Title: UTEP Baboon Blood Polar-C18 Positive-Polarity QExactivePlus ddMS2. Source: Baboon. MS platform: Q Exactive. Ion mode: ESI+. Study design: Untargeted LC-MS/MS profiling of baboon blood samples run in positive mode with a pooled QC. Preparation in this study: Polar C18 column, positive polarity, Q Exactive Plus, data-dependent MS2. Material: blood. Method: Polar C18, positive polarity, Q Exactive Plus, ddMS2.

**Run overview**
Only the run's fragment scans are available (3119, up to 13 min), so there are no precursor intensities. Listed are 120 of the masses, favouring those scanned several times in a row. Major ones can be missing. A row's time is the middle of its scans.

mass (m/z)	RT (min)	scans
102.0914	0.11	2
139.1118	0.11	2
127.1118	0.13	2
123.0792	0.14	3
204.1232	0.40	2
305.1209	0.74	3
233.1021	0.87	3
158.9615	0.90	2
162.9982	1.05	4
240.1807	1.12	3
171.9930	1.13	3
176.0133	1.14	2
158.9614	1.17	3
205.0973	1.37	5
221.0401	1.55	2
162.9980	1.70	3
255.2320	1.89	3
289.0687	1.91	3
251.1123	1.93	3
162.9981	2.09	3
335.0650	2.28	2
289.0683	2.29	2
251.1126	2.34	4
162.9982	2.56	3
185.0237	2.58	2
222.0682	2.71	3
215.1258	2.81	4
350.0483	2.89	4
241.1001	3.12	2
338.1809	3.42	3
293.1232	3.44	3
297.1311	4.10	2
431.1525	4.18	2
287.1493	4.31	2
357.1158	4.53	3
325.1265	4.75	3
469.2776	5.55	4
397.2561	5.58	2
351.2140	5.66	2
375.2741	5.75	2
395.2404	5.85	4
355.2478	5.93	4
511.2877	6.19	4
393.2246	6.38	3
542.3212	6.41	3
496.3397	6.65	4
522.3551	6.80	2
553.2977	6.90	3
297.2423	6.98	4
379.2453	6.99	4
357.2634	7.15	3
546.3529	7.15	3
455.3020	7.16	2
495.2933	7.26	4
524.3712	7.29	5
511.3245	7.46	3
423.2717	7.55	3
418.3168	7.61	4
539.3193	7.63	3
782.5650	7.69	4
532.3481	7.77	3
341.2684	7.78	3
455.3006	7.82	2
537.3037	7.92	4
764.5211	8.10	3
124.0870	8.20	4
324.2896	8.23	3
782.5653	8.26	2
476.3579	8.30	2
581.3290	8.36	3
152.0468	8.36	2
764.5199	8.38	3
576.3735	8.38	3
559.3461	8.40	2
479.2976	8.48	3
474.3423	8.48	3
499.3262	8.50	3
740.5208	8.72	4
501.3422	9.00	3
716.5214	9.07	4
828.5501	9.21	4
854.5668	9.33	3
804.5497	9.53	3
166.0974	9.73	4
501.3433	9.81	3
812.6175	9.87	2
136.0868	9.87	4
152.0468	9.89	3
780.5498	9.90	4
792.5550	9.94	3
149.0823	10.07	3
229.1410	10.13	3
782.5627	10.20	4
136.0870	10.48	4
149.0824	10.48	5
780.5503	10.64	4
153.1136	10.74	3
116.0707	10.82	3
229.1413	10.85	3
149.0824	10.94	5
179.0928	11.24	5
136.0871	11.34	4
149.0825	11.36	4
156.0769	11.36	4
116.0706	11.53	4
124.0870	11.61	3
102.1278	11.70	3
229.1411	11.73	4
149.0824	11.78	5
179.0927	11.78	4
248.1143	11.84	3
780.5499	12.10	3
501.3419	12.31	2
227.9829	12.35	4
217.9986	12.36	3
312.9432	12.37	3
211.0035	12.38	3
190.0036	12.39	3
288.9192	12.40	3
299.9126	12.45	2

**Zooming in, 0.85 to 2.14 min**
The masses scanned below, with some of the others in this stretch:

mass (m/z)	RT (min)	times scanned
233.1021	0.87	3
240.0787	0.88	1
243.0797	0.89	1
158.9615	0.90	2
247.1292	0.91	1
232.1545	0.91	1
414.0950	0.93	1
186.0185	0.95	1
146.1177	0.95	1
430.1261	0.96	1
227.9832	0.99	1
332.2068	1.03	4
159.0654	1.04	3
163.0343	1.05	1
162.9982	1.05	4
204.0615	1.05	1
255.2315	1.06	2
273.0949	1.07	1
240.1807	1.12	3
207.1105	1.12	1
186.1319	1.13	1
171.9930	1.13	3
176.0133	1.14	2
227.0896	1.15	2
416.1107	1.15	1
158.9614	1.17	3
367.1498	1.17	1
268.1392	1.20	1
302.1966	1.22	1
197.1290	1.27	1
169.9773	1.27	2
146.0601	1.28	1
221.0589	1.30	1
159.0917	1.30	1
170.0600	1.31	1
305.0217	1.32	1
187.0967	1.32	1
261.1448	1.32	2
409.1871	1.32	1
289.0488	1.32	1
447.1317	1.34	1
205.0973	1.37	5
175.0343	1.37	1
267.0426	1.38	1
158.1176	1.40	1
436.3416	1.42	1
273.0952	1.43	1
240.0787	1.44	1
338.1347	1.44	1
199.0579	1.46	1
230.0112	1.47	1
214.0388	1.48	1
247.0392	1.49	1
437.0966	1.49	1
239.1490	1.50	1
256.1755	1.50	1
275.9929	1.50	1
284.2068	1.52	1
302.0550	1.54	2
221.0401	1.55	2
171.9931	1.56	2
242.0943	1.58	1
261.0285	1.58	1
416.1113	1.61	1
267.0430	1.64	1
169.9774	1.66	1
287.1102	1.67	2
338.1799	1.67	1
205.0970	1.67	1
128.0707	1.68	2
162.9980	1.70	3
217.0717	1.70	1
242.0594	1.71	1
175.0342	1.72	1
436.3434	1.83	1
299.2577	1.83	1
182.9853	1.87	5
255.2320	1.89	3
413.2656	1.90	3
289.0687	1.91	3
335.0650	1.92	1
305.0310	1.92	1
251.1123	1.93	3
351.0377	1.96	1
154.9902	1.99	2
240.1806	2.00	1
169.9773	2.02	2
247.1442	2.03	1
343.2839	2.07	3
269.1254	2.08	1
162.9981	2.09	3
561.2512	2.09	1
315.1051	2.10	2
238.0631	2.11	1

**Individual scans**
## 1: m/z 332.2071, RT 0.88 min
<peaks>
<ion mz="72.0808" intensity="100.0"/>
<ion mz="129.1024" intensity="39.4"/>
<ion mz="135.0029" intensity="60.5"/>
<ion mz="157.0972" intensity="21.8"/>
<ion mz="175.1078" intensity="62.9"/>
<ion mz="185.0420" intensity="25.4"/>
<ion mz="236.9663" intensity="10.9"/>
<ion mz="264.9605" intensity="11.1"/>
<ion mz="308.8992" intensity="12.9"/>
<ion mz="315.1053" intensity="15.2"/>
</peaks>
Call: Tentative composition C16H30NO6+. The call may need more than this one scan. Much of the strong signal is not assigned to this ion.

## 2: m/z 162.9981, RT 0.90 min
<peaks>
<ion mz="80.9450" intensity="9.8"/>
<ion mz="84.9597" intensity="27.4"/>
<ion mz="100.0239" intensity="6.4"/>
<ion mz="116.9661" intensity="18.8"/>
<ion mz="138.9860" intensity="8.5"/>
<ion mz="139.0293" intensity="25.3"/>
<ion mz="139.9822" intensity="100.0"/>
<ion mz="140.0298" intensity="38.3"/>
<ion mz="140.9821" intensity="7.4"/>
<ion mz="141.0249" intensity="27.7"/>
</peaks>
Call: Reads as inorganic or metal-containing ion.

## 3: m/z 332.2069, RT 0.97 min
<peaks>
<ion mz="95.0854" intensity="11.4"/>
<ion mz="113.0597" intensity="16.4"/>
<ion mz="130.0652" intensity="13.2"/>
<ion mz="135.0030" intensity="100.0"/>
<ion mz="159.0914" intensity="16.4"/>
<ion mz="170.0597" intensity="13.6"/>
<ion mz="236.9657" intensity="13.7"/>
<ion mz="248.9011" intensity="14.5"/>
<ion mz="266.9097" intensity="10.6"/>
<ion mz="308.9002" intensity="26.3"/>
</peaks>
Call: By mass alone: 159.0914 C10H11N2+, 130.0652 C9H8N+, 113.0597 C6H9O2+, 95.0854 C7H11+. No confident formula. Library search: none.

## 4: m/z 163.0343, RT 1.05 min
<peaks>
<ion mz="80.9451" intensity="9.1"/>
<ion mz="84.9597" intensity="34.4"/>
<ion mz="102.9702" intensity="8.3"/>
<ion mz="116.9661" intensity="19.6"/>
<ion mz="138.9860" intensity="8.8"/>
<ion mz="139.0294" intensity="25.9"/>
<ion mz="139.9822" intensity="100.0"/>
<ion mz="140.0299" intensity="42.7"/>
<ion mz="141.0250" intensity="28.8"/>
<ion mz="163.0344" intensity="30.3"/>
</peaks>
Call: No confident formula. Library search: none.

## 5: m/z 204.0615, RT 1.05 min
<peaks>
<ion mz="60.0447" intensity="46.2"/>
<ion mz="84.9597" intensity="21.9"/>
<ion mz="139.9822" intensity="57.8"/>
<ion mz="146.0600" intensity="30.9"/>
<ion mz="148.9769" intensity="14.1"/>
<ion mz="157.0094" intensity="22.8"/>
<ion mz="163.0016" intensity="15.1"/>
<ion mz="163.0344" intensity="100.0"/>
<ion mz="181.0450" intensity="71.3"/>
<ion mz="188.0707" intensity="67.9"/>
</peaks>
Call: By mass alone: 60.0447 C2H6NO+. No confident formula. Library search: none.

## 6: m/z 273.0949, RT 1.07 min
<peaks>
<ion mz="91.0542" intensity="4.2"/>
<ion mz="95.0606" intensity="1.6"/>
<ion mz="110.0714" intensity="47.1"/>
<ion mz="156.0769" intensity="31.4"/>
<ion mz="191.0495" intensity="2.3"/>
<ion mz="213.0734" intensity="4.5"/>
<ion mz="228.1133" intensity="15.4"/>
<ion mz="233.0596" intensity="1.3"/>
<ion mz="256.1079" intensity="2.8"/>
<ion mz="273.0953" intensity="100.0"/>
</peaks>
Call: By mass alone: 156.0769 C6H10N3O2+, 110.0714 C5H8N3+, 91.0542 C7H7+. No confident formula. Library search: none.

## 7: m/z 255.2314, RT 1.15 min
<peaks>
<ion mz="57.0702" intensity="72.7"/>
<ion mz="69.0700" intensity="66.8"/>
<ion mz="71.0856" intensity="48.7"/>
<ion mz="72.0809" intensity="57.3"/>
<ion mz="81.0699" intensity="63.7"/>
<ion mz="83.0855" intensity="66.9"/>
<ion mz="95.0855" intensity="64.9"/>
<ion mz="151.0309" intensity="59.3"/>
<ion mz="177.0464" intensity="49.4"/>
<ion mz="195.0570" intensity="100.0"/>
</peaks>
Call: The ion is C16H31O2+. Class: Fatty Acyls.
Peak formulas, by exact mass: 95.0855: C7H11+; 83.0855: C6H11+; 81.0699: C6H9+; 71.0856: C5H11+; 69.0700: C5H9+; 57.0702: C4H9+

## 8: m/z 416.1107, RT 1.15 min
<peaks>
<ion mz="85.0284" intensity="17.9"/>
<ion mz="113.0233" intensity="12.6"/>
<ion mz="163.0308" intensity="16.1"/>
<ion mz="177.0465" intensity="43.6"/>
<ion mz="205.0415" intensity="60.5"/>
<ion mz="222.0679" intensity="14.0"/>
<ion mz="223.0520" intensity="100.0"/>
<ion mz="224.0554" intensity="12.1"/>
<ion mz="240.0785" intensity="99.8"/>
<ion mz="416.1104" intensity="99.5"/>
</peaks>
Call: Tentative composition C18H23ClNO8+.
Peak formulas, by exact mass: 416.1104: precursor; 240.0785: C12H15ClNO2+; 223.0520: C12H12ClO2+; 222.0679: C12H13ClNO+; 205.0415: C12H10ClO+; 177.0465: C11H10Cl+; 163.0308: C10H8Cl+; 113.0233: C5H5O3+; 85.0284: C4H5O2+
Ranked candidates for C18H22ClNO8 [M+H]+: NC1(c2ccccc2Cl)CCCC(OC2OC(C(=O)O)C(O)C(O)C2O)C1=O (in silico), p=0.14; not listed, p=0.86

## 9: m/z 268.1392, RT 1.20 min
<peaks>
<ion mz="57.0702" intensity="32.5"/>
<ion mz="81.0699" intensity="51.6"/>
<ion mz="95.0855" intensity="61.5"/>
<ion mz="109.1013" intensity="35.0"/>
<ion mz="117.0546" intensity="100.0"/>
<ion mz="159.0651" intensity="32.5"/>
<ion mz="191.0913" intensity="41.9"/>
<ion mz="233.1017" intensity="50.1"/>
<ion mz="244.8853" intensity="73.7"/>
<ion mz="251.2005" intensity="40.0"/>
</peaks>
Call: Precursor loses H2O + NH3 to 233.1017. By mass alone: 117.0546 C5H9O3+, 57.0702 C4H9+. No confident formula. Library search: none.

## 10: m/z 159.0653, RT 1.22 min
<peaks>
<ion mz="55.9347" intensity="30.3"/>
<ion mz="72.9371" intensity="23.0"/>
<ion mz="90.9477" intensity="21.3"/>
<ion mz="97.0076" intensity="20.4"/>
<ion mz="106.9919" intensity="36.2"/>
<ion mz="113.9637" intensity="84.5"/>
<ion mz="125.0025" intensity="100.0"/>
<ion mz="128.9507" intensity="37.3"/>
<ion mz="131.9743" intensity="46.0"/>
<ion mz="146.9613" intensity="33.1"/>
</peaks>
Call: Tentative composition C7H11O4+. The call may need more than this one scan. Much of the strong signal is not assigned to this ion.

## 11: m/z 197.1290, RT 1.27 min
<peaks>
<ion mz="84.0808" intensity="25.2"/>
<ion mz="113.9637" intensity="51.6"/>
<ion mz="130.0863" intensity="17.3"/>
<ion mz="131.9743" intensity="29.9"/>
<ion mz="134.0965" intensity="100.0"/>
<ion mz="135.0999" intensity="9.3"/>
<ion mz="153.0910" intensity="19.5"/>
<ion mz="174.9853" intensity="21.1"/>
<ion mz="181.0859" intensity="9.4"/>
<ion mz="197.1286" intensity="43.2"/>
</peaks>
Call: Tentatively alpha-Amino-1H-pyrrole-1-hexanoic acid, NC(CCCCn1cccc1)C(=O)O (C10H16N2O2, [M+H]+).
Peak formulas, by exact mass: 197.1286: precursor; 153.0910: C9H13O2+ (loss of CH4N2); 134.0965: C9H12N+ (loss of CH5NO2); 130.0863: C6H12NO2+ (loss of C4H5N); 84.0808: C5H10N+
Ranked candidates for C10H16N2O2 [M+H]+: alpha-Amino-1H-pyrrole-1-hexanoic acid, NC(CCCCn1cccc1)C(=O)O, p=0.51; not listed, p=0.49

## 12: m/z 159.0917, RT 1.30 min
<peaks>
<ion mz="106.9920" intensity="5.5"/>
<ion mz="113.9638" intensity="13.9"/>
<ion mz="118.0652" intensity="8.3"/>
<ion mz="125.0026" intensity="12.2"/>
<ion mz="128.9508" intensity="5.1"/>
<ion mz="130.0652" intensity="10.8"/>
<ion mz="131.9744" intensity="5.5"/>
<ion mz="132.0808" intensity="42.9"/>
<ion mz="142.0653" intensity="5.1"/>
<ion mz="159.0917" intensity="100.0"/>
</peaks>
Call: The ion is C10H11N2+. A better scan would help confirm this.
Peak formulas, by exact mass: 159.0917: precursor; 142.0653: C10H8N+ (loss of NH3); 132.0808: C9H10N+ (loss of HCN); 130.0652: C9H8N+ (loss of CH3N); 118.0652: C8H8N+ (loss of C2H3N)

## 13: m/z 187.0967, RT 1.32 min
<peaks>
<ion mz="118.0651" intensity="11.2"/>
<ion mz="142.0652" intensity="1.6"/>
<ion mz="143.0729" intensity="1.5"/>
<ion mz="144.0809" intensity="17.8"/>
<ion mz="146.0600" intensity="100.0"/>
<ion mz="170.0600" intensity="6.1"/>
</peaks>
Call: By mass alone: 144.0809 C10H10N+, 118.0651 C8H8N+. No confident formula. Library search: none.

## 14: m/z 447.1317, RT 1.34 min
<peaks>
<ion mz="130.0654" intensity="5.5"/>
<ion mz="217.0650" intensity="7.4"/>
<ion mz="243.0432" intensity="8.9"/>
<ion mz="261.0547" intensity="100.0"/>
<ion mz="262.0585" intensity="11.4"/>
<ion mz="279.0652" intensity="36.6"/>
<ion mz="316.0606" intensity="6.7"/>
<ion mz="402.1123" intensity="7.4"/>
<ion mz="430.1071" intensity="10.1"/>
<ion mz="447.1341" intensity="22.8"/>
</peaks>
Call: By mass alone: 130.0654 C9H8N+. Formula candidates: C20H23N4O6S+ 0.19. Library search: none.

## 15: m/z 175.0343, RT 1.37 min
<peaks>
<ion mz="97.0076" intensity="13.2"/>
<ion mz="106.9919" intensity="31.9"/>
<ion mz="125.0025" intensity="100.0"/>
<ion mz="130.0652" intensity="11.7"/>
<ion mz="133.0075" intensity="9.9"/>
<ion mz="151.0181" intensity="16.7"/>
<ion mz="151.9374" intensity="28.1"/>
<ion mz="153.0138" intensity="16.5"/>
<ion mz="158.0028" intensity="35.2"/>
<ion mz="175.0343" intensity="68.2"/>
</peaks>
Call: No confident formula. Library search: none.

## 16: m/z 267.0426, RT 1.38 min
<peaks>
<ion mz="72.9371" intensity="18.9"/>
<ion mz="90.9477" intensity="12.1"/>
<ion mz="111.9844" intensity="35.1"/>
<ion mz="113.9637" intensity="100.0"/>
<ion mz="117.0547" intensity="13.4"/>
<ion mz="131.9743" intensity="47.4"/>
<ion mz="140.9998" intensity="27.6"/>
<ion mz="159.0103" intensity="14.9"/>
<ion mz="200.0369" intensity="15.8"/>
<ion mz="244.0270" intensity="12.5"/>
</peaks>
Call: Probably not a sample metabolite as such: iron adduct ion, FeC10H15N2O3+.

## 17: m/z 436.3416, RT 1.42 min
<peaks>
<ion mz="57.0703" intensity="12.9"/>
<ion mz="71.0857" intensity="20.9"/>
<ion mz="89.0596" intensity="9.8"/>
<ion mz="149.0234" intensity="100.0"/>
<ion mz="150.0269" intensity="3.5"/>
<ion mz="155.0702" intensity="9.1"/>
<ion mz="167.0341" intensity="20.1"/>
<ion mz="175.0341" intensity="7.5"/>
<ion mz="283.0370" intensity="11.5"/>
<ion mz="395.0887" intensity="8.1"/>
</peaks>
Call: Ion C26H46NO4+, likely [M+NH4]+ of C26H42O4; structure open.
Peak formulas, by exact mass: 167.0341: C8H7O4+; 155.0702: C8H11O3+; 149.0234: C8H5O3+; 71.0857: C5H11+; 57.0703: C4H9+
Ranked candidates for C26H42O4 [M+NH4]+: Dinonyl phthalate, CCCCCCCCCOC(=O)c1ccccc1C(=O)OCCCCCCCCC, p=0.11; Octyl decyl phthalate, CCCCCCCCCCOC(=O)c1ccccc1C(=O)OCCCCCCCC, p=0.05; 1-O-heptyl 2-O-undecyl benzene-1,2-dicarboxylate, CCCCCCCCCCCOC(=O)c1ccccc1C(=O)OCCCCCCC, p=0.04; bis(2-ethylheptyl) benzene-1,2-dicarboxylate, CCCCCC(CC)COC(=O)c1ccccc1C(=O)OCC(CC)CCCCC, p=0.03; not listed, p=0.77

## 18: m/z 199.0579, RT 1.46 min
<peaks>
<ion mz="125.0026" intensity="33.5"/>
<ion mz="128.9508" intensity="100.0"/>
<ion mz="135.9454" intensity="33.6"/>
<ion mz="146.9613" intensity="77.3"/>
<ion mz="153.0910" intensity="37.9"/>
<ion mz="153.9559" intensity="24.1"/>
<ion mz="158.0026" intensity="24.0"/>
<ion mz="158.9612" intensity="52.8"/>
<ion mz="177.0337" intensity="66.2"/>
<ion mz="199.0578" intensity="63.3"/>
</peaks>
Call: No confident formula. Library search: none.

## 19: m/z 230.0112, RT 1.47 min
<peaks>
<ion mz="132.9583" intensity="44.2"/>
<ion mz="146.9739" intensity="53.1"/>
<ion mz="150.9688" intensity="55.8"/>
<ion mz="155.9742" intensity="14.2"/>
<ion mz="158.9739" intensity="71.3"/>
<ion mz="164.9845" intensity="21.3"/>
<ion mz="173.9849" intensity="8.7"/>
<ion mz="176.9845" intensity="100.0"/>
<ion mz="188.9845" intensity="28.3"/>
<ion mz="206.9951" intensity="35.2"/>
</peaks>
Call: Reads as inorganic or metal-containing ion.

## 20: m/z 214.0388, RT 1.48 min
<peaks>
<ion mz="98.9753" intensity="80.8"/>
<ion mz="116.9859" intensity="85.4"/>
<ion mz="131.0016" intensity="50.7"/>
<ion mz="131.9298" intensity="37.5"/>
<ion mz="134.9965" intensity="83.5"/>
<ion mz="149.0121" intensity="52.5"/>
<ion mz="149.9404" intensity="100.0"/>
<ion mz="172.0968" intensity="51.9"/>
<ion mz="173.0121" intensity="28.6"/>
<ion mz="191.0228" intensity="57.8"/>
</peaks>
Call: Probably not a sample metabolite as such: calcium adduct ion, CaC7H12NO4+.

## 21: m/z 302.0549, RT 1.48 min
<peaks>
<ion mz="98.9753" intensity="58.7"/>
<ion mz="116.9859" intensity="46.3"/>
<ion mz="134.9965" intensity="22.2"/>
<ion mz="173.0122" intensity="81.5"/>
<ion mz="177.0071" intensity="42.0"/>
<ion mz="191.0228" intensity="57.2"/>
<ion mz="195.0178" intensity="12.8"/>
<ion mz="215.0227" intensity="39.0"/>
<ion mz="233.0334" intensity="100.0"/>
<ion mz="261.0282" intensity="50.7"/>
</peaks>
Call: Reads as metal adduct ion.

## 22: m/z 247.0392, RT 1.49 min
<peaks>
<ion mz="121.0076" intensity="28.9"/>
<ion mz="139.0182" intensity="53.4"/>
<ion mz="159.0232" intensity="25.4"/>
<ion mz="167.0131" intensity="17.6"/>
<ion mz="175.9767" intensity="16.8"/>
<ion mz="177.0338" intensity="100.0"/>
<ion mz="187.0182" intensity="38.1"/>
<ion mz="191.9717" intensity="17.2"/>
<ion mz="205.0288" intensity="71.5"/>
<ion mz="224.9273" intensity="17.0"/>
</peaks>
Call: Precursor loses C2H2O to 205.0288, C2H4O2 to 187.0182. No confident formula. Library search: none.

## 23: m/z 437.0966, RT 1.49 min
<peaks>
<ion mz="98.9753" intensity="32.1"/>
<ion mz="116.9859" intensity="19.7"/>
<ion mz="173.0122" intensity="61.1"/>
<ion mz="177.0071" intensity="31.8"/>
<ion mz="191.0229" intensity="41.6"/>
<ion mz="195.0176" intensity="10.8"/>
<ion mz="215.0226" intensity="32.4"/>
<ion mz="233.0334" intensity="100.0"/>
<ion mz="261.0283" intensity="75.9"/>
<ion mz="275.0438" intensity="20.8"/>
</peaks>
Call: Precursor loses C6H10O5 to 275.0438. No confident formula. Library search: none.

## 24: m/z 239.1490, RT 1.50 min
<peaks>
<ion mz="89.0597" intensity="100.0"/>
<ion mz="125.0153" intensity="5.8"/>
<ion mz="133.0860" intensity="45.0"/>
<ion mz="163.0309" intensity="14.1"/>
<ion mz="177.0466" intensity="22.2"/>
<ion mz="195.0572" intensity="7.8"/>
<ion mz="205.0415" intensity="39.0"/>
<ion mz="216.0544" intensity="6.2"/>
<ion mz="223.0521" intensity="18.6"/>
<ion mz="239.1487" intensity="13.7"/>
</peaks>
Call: Tentatively pentaethylene glycol, OCCOCCOCCOCCOCCO or a related isomer (C10H22O6, [M+H]+). Class: Organooxygen compounds.
Peak formulas, by exact mass: 239.1487: precursor; 133.0860: C6H13O3+; 89.0597: C4H9O2+
Ranked candidates for C10H22O6 [M+H]+: pentaethylene glycol, OCCOCCOCCOCCOCCO, p=0.47; not listed, p=0.53

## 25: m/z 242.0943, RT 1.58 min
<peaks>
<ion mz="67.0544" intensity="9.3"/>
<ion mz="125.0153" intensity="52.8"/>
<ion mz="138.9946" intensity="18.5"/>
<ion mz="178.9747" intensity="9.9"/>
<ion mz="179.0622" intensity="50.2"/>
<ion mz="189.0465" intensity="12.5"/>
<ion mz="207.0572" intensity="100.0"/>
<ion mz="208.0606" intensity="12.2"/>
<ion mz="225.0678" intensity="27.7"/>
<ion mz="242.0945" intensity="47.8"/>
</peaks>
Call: Ion C12H17ClNO2+, likely [M+NH4]+ of C12H13ClO2; structure open.
Peak formulas, by exact mass: 242.0945: precursor; 225.0678: C12H14ClO2+ (loss of NH3); 207.0572: C12H12ClO+ (loss of H2O + NH3); 189.0465: C12H10Cl+ (loss of 2 H2O + NH3); 179.0622: C11H12Cl+ (loss of CH5NO2); 138.9946: C7H4ClO+; 125.0153: C7H6Cl+; 67.0544: C5H7+
Ranked candidates for C12H13ClO2 [M+NH4]+: 2-(2-chlorophenyl)-2-hydroxycyclohexan-1-one, O=C1CCCCC1(O)c1ccccc1Cl, p=0.17; not listed, p=0.83

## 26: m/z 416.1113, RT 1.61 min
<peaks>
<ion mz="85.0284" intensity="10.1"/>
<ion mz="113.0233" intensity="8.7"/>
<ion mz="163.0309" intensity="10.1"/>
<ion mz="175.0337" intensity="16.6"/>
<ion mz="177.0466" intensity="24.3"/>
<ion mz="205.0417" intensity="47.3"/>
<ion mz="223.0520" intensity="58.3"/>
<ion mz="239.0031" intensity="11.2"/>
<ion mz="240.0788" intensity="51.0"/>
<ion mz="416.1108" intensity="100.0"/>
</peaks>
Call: Tentative composition C18H23ClNO8+. Class: Organooxygen compounds.
Peak formulas, by exact mass: 416.1108: precursor; 240.0788: C12H15ClNO2+; 223.0520: C12H12ClO2+; 205.0417: C12H10ClO+; 177.0466: C11H10Cl+; 163.0309: C10H8Cl+; 113.0233: C5H5O3+; 85.0284: C4H5O2+
Ranked candidates for C18H22ClNO8 [M+H]+: NC1(c2ccccc2Cl)CCCC(OC2OC(C(=O)O)C(O)C(O)C2O)C1=O (in silico), p=0.14; not listed, p=0.86

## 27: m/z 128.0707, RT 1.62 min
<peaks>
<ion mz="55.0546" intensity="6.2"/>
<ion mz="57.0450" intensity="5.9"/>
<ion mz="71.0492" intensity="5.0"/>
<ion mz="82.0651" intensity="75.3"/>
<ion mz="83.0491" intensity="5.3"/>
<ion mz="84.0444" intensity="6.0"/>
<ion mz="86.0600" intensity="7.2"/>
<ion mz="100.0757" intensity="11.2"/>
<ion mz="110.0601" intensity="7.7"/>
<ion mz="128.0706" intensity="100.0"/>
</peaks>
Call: The ion is C6H10NO2+. Class: Carboxylic acids and derivatives.
Peak formulas, by exact mass: 128.0706: precursor; 110.0601: C6H8NO+ (loss of H2O); 100.0757: C5H10NO+ (loss of CO); 86.0600: C4H8NO+ (loss of C2H2O); 84.0444: C4H6NO+ (loss of C2H4O); 83.0491: C5H7O+ (loss of CH3NO); 82.0651: C5H8N+ (loss of CH2O2); 71.0492: C4H7O+ (loss of C2H3NO); 55.0546: C4H7+ (loss of C2H3NO2)

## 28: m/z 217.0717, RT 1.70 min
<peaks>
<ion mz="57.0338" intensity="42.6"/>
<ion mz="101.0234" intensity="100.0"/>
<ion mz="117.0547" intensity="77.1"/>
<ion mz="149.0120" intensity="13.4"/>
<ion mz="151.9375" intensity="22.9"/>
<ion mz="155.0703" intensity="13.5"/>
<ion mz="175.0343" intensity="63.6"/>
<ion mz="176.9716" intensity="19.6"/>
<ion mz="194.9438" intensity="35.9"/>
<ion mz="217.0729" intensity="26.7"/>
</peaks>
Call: By mass alone: 155.0703 C8H11O3+, 117.0547 C5H9O3+, 101.0234 C4H5O3+, 57.0338 C3H5O+. No confident formula. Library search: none.

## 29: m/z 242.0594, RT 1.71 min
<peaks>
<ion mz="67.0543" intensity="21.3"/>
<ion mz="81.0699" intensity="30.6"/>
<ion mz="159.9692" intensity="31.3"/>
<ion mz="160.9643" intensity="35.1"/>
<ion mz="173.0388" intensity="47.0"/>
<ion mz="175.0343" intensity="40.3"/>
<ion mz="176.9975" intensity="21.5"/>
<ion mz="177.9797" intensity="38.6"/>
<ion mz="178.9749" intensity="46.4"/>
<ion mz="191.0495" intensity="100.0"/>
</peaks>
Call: By mass alone: 81.0699 C6H9+, 67.0543 C5H7+. No confident formula. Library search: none.

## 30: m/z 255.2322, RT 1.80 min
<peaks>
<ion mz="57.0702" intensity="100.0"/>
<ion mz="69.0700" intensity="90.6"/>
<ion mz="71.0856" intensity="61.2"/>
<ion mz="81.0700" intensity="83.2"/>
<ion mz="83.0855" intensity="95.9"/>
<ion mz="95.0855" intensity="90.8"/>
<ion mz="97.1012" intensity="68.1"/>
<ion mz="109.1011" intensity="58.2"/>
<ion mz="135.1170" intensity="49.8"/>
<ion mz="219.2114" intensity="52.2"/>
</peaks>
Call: The ion is C16H31O2+.
Peak formulas, by exact mass: 219.2114: C16H27+ (loss of 2 H2O); 135.1170: C10H15+; 109.1011: C8H13+; 97.1012: C7H13+; 95.0855: C7H11+; 83.0855: C6H11+; 81.0700: C6H9+; 71.0856: C5H11+; 69.0700: C5H9+; 57.0702: C4H9+

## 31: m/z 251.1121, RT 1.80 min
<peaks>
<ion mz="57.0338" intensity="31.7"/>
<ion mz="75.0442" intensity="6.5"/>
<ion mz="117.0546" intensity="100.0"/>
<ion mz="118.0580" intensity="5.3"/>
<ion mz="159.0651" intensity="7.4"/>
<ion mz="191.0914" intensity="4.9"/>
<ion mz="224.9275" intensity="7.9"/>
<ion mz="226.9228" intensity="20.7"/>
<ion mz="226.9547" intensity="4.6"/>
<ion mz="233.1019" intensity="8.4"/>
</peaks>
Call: Ion C10H19O7+, likely [M+H]+ of C10H18O7; structure open.
Peak formulas, by exact mass: 233.1019: C10H17O6+ (loss of H2O); 191.0914: C8H15O5+ (loss of C2H4O2); 159.0651: C7H11O4+ (loss of C3H8O3); 117.0546: C5H9O3+; 75.0442: C3H7O2+; 57.0338: C3H5O+
Ranked candidates for C10H18O7 [M+H]+: CC(=O)OCC(CO)OC(CO)COC(C)=O, p=0.18; [2-acetyloxy-3-(2,3-dihydroxypropoxy)propyl] acetate, CC(=O)OCC(COCC(O)CO)OC(C)=O, p=0.10; CC(=O)OC(CO)COCC(CO)OC(C)=O, p=0.06; [3-(2-acetyloxy-3-hydroxypropoxy)-2-hydroxypropyl] acetate, CC(=O)OCC(O)COCC(CO)OC(C)=O, p=0.05; [3-(3-acetyloxy-2-hydroxypropoxy)-2-hydroxypropyl] acetate, CC(=O)OCC(O)COCC(O)COC(C)=O, p=0.05; not listed, p=0.56

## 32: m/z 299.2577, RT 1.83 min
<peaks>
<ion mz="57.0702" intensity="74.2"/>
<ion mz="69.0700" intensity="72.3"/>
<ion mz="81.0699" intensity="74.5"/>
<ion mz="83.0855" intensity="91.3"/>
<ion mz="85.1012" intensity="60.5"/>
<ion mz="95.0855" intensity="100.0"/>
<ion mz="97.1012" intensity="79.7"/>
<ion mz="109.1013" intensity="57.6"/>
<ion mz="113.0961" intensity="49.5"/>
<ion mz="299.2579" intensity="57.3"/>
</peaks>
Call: The ion is C18H35O3+.
Peak formulas, by exact mass: 299.2579: precursor; 113.0961: C7H13O+; 109.1013: C8H13+; 97.1012: C7H13+; 95.0855: C7H11+; 85.1012: C6H13+; 83.0855: C6H11+; 81.0699: C6H9+; 69.0700: C5H9+; 57.0702: C4H9+

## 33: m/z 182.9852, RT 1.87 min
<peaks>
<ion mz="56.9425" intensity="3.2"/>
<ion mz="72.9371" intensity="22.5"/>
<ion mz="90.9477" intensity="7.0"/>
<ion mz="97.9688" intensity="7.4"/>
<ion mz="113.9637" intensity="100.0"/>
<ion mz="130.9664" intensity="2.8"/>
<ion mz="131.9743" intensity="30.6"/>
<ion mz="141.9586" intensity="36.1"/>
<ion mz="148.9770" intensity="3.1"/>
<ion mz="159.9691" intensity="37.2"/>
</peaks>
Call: Reads as inorganic or metal-containing ion.

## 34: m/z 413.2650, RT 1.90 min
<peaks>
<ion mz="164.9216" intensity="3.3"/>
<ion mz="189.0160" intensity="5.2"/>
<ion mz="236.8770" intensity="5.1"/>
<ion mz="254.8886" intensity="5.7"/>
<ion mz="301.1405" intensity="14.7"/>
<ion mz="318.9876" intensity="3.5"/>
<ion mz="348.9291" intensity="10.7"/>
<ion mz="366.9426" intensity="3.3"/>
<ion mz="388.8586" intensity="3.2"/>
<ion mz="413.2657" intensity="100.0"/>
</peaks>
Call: The ion is C24H38NaO4+. A better scan would help confirm this.

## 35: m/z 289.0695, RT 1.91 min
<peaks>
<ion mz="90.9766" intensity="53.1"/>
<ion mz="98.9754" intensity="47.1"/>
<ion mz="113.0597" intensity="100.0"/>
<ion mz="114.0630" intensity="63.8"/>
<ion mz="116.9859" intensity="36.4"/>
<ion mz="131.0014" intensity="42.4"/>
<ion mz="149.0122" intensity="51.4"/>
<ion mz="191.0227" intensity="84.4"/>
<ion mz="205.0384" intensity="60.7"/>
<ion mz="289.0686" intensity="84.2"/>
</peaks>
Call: Comes out with scan 31, and the two masses fit one molecule, C10H18O7, as [M+H]+ there and [M+K]+ here. Without that clue: By mass alone: 113.0597 C6H9O2+. No confident formula. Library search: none.

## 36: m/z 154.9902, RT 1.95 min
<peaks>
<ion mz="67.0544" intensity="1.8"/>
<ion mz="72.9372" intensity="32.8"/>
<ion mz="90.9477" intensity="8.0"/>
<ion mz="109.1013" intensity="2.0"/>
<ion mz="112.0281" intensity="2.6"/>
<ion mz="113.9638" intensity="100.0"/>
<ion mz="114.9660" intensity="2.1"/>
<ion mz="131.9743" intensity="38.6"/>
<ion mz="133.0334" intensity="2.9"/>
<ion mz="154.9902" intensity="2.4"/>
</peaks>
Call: Reads as inorganic or metal-containing ion.

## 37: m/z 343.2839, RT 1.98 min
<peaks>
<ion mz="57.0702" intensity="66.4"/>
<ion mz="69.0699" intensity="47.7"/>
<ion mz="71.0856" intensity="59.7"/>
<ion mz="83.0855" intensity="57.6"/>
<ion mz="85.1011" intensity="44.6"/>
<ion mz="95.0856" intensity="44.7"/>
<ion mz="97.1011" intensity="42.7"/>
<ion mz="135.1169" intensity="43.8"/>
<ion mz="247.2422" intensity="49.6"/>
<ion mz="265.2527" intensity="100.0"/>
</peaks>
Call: Tentatively 9-acetyloxyoctadecanoic acid, CCCCCCCCCC(CCCCCCCC(=O)O)OC(C)=O or a related isomer (C20H38O4, [M+H]+).
Peak formulas, by exact mass: 265.2527: C18H33O+ (loss of C2H6O3); 247.2422: C18H31+; 135.1169: C10H15+; 97.1011: C7H13+; 95.0856: C7H11+; 85.1011: C6H13+; 83.0855: C6H11+; 71.0856: C5H11+; 69.0699: C5H9+; 57.0702: C4H9+
Ranked candidates for C20H38O4 [M+H]+: 9-acetyloxyoctadecanoic acid, CCCCCCCCCC(CCCCCCCC(=O)O)OC(C)=O, p=0.04; 12-acetyloxyoctadecanoic acid, CCCCCCC(CCCCCCCCCCC(=O)O)OC(C)=O, p=0.04; 8-acetyloxyoctadecanoic acid, CCCCCCCCCCC(CCCCCCC(=O)O)OC(C)=O, p=0.04; 10-acetyloxyoctadecanoic acid, CCCCCCCCC(CCCCCCCCC(=O)O)OC(C)=O, p=0.03; not listed, p=0.85

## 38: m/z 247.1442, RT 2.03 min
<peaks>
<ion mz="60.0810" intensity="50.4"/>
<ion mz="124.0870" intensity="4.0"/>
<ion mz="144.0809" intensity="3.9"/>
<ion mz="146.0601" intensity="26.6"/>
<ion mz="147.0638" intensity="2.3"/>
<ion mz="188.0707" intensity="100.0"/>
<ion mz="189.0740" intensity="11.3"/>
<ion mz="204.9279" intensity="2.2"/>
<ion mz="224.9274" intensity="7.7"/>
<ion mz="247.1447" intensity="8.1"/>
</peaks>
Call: C14H18N2O2, seen as [M+H]+. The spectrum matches Hypaphorine, C[N+](C)(C)C(Cc1c[nH]c2ccccc12)C(=O)[O-] (MSI level 2).
Peak formulas, by exact mass: 247.1447: precursor; 188.0707: C11H10NO2+ (loss of C3H9N); 146.0601: C9H8NO+; 144.0809: C10H10N+; 60.0810: C3H10N+ protonated trimethylamine

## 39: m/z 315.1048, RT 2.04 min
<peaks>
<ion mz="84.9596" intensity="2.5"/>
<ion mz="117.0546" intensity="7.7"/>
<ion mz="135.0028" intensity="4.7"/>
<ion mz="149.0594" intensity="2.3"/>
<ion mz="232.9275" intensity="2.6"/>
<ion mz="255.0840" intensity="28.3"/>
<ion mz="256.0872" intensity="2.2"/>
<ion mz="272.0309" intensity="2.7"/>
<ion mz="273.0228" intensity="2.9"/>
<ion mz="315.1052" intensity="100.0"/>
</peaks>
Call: Ion C12H20NaO8+, likely [M+Na]+ of C12H20O8; structure open. Class: Glycerolipids.
Peak formulas, by exact mass: 315.1052: precursor; 255.0840: C10H16NaO6+ (loss of C2H4O2); 149.0594: C9H9O2+; 117.0546: C5H9O3+

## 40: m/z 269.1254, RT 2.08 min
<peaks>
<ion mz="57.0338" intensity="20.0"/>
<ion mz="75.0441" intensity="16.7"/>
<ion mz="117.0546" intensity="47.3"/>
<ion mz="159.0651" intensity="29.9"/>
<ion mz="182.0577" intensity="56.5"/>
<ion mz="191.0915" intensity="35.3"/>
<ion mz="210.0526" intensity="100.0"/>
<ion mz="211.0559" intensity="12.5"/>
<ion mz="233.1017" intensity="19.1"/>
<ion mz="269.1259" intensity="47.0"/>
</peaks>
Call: Elutes with scan 38, and the two masses fit one molecule, C14H18N2O2, as [M+H]+ there and [M+Na]+ here. That would make the ion C14H18N2NaO2+.
Peak formulas, by exact mass: 269.1259: precursor; 210.0526: C11H9NNaO2+ (loss of C3H9N); 182.0577: C10H9NNaO+ (loss of C4H9NO); 159.0651: C8H10NNaO+•; 75.0441: C3H7O2+; 57.0338: C3H5O+

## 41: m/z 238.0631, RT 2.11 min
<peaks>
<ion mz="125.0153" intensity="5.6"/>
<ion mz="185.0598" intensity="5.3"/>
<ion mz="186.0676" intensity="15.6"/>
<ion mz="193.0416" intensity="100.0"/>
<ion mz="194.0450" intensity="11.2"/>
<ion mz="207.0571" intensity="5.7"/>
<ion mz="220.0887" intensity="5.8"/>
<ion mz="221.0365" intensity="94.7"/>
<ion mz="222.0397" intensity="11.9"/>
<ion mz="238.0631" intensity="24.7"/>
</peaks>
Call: The ion is C12H13ClNO2+.
Peak formulas, by exact mass: 238.0631: precursor; 221.0365: C12H10ClO2+ (loss of NH3); 193.0416: C11H10ClO+ (loss of CH3NO); 125.0153: C7H6Cl+

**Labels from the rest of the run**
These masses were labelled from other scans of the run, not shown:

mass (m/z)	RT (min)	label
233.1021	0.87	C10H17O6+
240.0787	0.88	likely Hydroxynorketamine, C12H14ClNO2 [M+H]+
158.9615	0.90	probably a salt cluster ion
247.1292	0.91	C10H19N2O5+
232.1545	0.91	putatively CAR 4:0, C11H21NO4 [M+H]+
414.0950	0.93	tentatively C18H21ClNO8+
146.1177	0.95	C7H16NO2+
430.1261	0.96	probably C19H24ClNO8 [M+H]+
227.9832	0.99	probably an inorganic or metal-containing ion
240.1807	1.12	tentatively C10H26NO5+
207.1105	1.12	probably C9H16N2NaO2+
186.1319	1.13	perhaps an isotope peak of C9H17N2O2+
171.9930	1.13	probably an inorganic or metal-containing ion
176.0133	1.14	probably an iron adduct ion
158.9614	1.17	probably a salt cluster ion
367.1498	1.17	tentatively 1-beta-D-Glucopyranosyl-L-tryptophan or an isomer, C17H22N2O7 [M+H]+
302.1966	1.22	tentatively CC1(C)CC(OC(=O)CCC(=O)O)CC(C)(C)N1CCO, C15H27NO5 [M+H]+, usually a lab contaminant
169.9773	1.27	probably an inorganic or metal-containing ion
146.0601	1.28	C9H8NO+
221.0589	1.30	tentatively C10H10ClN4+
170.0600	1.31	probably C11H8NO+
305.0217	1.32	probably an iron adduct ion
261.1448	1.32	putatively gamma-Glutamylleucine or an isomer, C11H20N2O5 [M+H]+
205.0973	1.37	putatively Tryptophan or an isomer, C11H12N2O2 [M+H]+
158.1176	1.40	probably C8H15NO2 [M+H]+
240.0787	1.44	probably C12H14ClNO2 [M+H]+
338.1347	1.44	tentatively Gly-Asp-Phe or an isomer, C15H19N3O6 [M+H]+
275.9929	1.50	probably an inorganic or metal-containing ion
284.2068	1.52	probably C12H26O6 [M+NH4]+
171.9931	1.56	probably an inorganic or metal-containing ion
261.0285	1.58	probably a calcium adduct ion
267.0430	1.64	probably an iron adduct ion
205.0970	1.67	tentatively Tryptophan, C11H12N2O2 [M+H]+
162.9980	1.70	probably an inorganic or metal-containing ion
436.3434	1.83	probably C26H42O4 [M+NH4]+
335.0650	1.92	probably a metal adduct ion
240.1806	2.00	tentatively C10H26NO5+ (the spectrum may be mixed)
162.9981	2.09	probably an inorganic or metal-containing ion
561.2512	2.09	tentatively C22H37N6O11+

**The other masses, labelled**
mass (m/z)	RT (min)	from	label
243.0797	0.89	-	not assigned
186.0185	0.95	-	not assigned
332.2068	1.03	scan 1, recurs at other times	tentatively C16H30NO6+ (the spectrum may be mixed) (perhaps background, or a peak's tail)
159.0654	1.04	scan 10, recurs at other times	tentatively C7H11O4+ (the spectrum may be mixed) (perhaps background, or a peak's tail)
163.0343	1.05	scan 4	not assigned
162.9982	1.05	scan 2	probably an inorganic or metal-containing ion
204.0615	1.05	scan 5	not assigned
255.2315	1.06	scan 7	C16H31O2+
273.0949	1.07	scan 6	not assigned
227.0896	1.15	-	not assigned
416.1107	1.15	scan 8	tentatively C18H23ClNO8+
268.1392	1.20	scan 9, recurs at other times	not assigned (perhaps background, or a peak's tail)
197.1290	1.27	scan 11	tentatively alpha-Amino-1H-pyrrole-1-hexanoic acid, C10H16N2O2 [M+H]+
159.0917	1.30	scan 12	probably C10H11N2+
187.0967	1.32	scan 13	not assigned
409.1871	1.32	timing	probably [2M+H]+ of the molecule that gives 205.0973 (putatively Tryptophan or an isomer)
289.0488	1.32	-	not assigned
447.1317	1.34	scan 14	not assigned
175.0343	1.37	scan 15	not assigned
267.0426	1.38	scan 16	probably an iron adduct ion
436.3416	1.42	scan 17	probably C26H42O4 [M+NH4]+
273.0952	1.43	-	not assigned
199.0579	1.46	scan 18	not assigned
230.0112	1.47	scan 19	probably an inorganic or metal-containing ion
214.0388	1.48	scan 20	probably a calcium adduct ion
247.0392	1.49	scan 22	not assigned
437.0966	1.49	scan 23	not assigned
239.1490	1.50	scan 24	tentatively pentaethylene glycol or an isomer, C10H22O6 [M+H]+, usually a lab contaminant
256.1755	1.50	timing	probably [M+NH4]+ of the molecule that gives 239.1490 (tentatively pentaethylene glycol or an isomer), usually a lab contaminant
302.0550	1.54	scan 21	probably a metal adduct ion
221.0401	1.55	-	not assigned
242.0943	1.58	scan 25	probably C12H13ClO2 [M+NH4]+
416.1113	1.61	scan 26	tentatively C18H23ClNO8+
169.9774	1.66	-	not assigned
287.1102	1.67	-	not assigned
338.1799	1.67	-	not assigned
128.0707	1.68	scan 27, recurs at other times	C6H10NO2+ (perhaps background, or a peak's tail)
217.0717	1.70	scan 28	not assigned
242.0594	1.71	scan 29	not assigned
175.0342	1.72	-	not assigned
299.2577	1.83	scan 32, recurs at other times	C18H35O3+ (perhaps background, or a peak's tail)
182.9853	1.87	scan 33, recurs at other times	probably an inorganic or metal-containing ion (perhaps background, or a peak's tail)
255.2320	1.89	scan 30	C16H31O2+
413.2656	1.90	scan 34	probably C24H38NaO4+
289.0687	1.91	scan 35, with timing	probably [M+K]+ of the molecule that gives 251.1123 (C10H18O7)
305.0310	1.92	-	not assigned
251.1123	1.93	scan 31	probably C10H18O7 [M+H]+
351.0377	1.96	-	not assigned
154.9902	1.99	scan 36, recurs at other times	probably an inorganic or metal-containing ion (perhaps background, or a peak's tail)
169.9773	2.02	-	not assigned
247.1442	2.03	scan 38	putatively Hypaphorine, C14H18N2O2 [M+H]+
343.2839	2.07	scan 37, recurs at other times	tentatively 9-acetyloxyoctadecanoic acid or an isomer, C20H38O4 [M+H]+ (perhaps background, or a peak's tail)
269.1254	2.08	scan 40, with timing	probably [M+Na]+ of the molecule that gives 247.1442 (putatively Hypaphorine)
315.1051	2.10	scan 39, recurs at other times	probably C12H20O8 [M+Na]+ (perhaps background, or a peak's tail)
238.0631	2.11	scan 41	C12H13ClNO2+

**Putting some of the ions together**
- At 1.37 min, 2 masses probably come from one molecule, putatively Tryptophan or an isomer (C11H12N2O2): 205.0973 [M+H]+ and 409.1871 [2M+H]+.
- At 1.50 min, 2 masses probably come from one molecule, tentatively pentaethylene glycol or an isomer (C10H22O6), usually a lab contaminant: 239.1490 [M+H]+ and 256.1755 [M+NH4]+.
- At 1.93 min, 2 masses probably come from one molecule, C10H18O7: 251.1123 [M+H]+ and 289.0687 [M+K]+.
- At 2.03 min, 2 masses probably come from one molecule, putatively Hypaphorine (C14H18N2O2): 247.1442 [M+H]+ and 269.1254 [M+Na]+.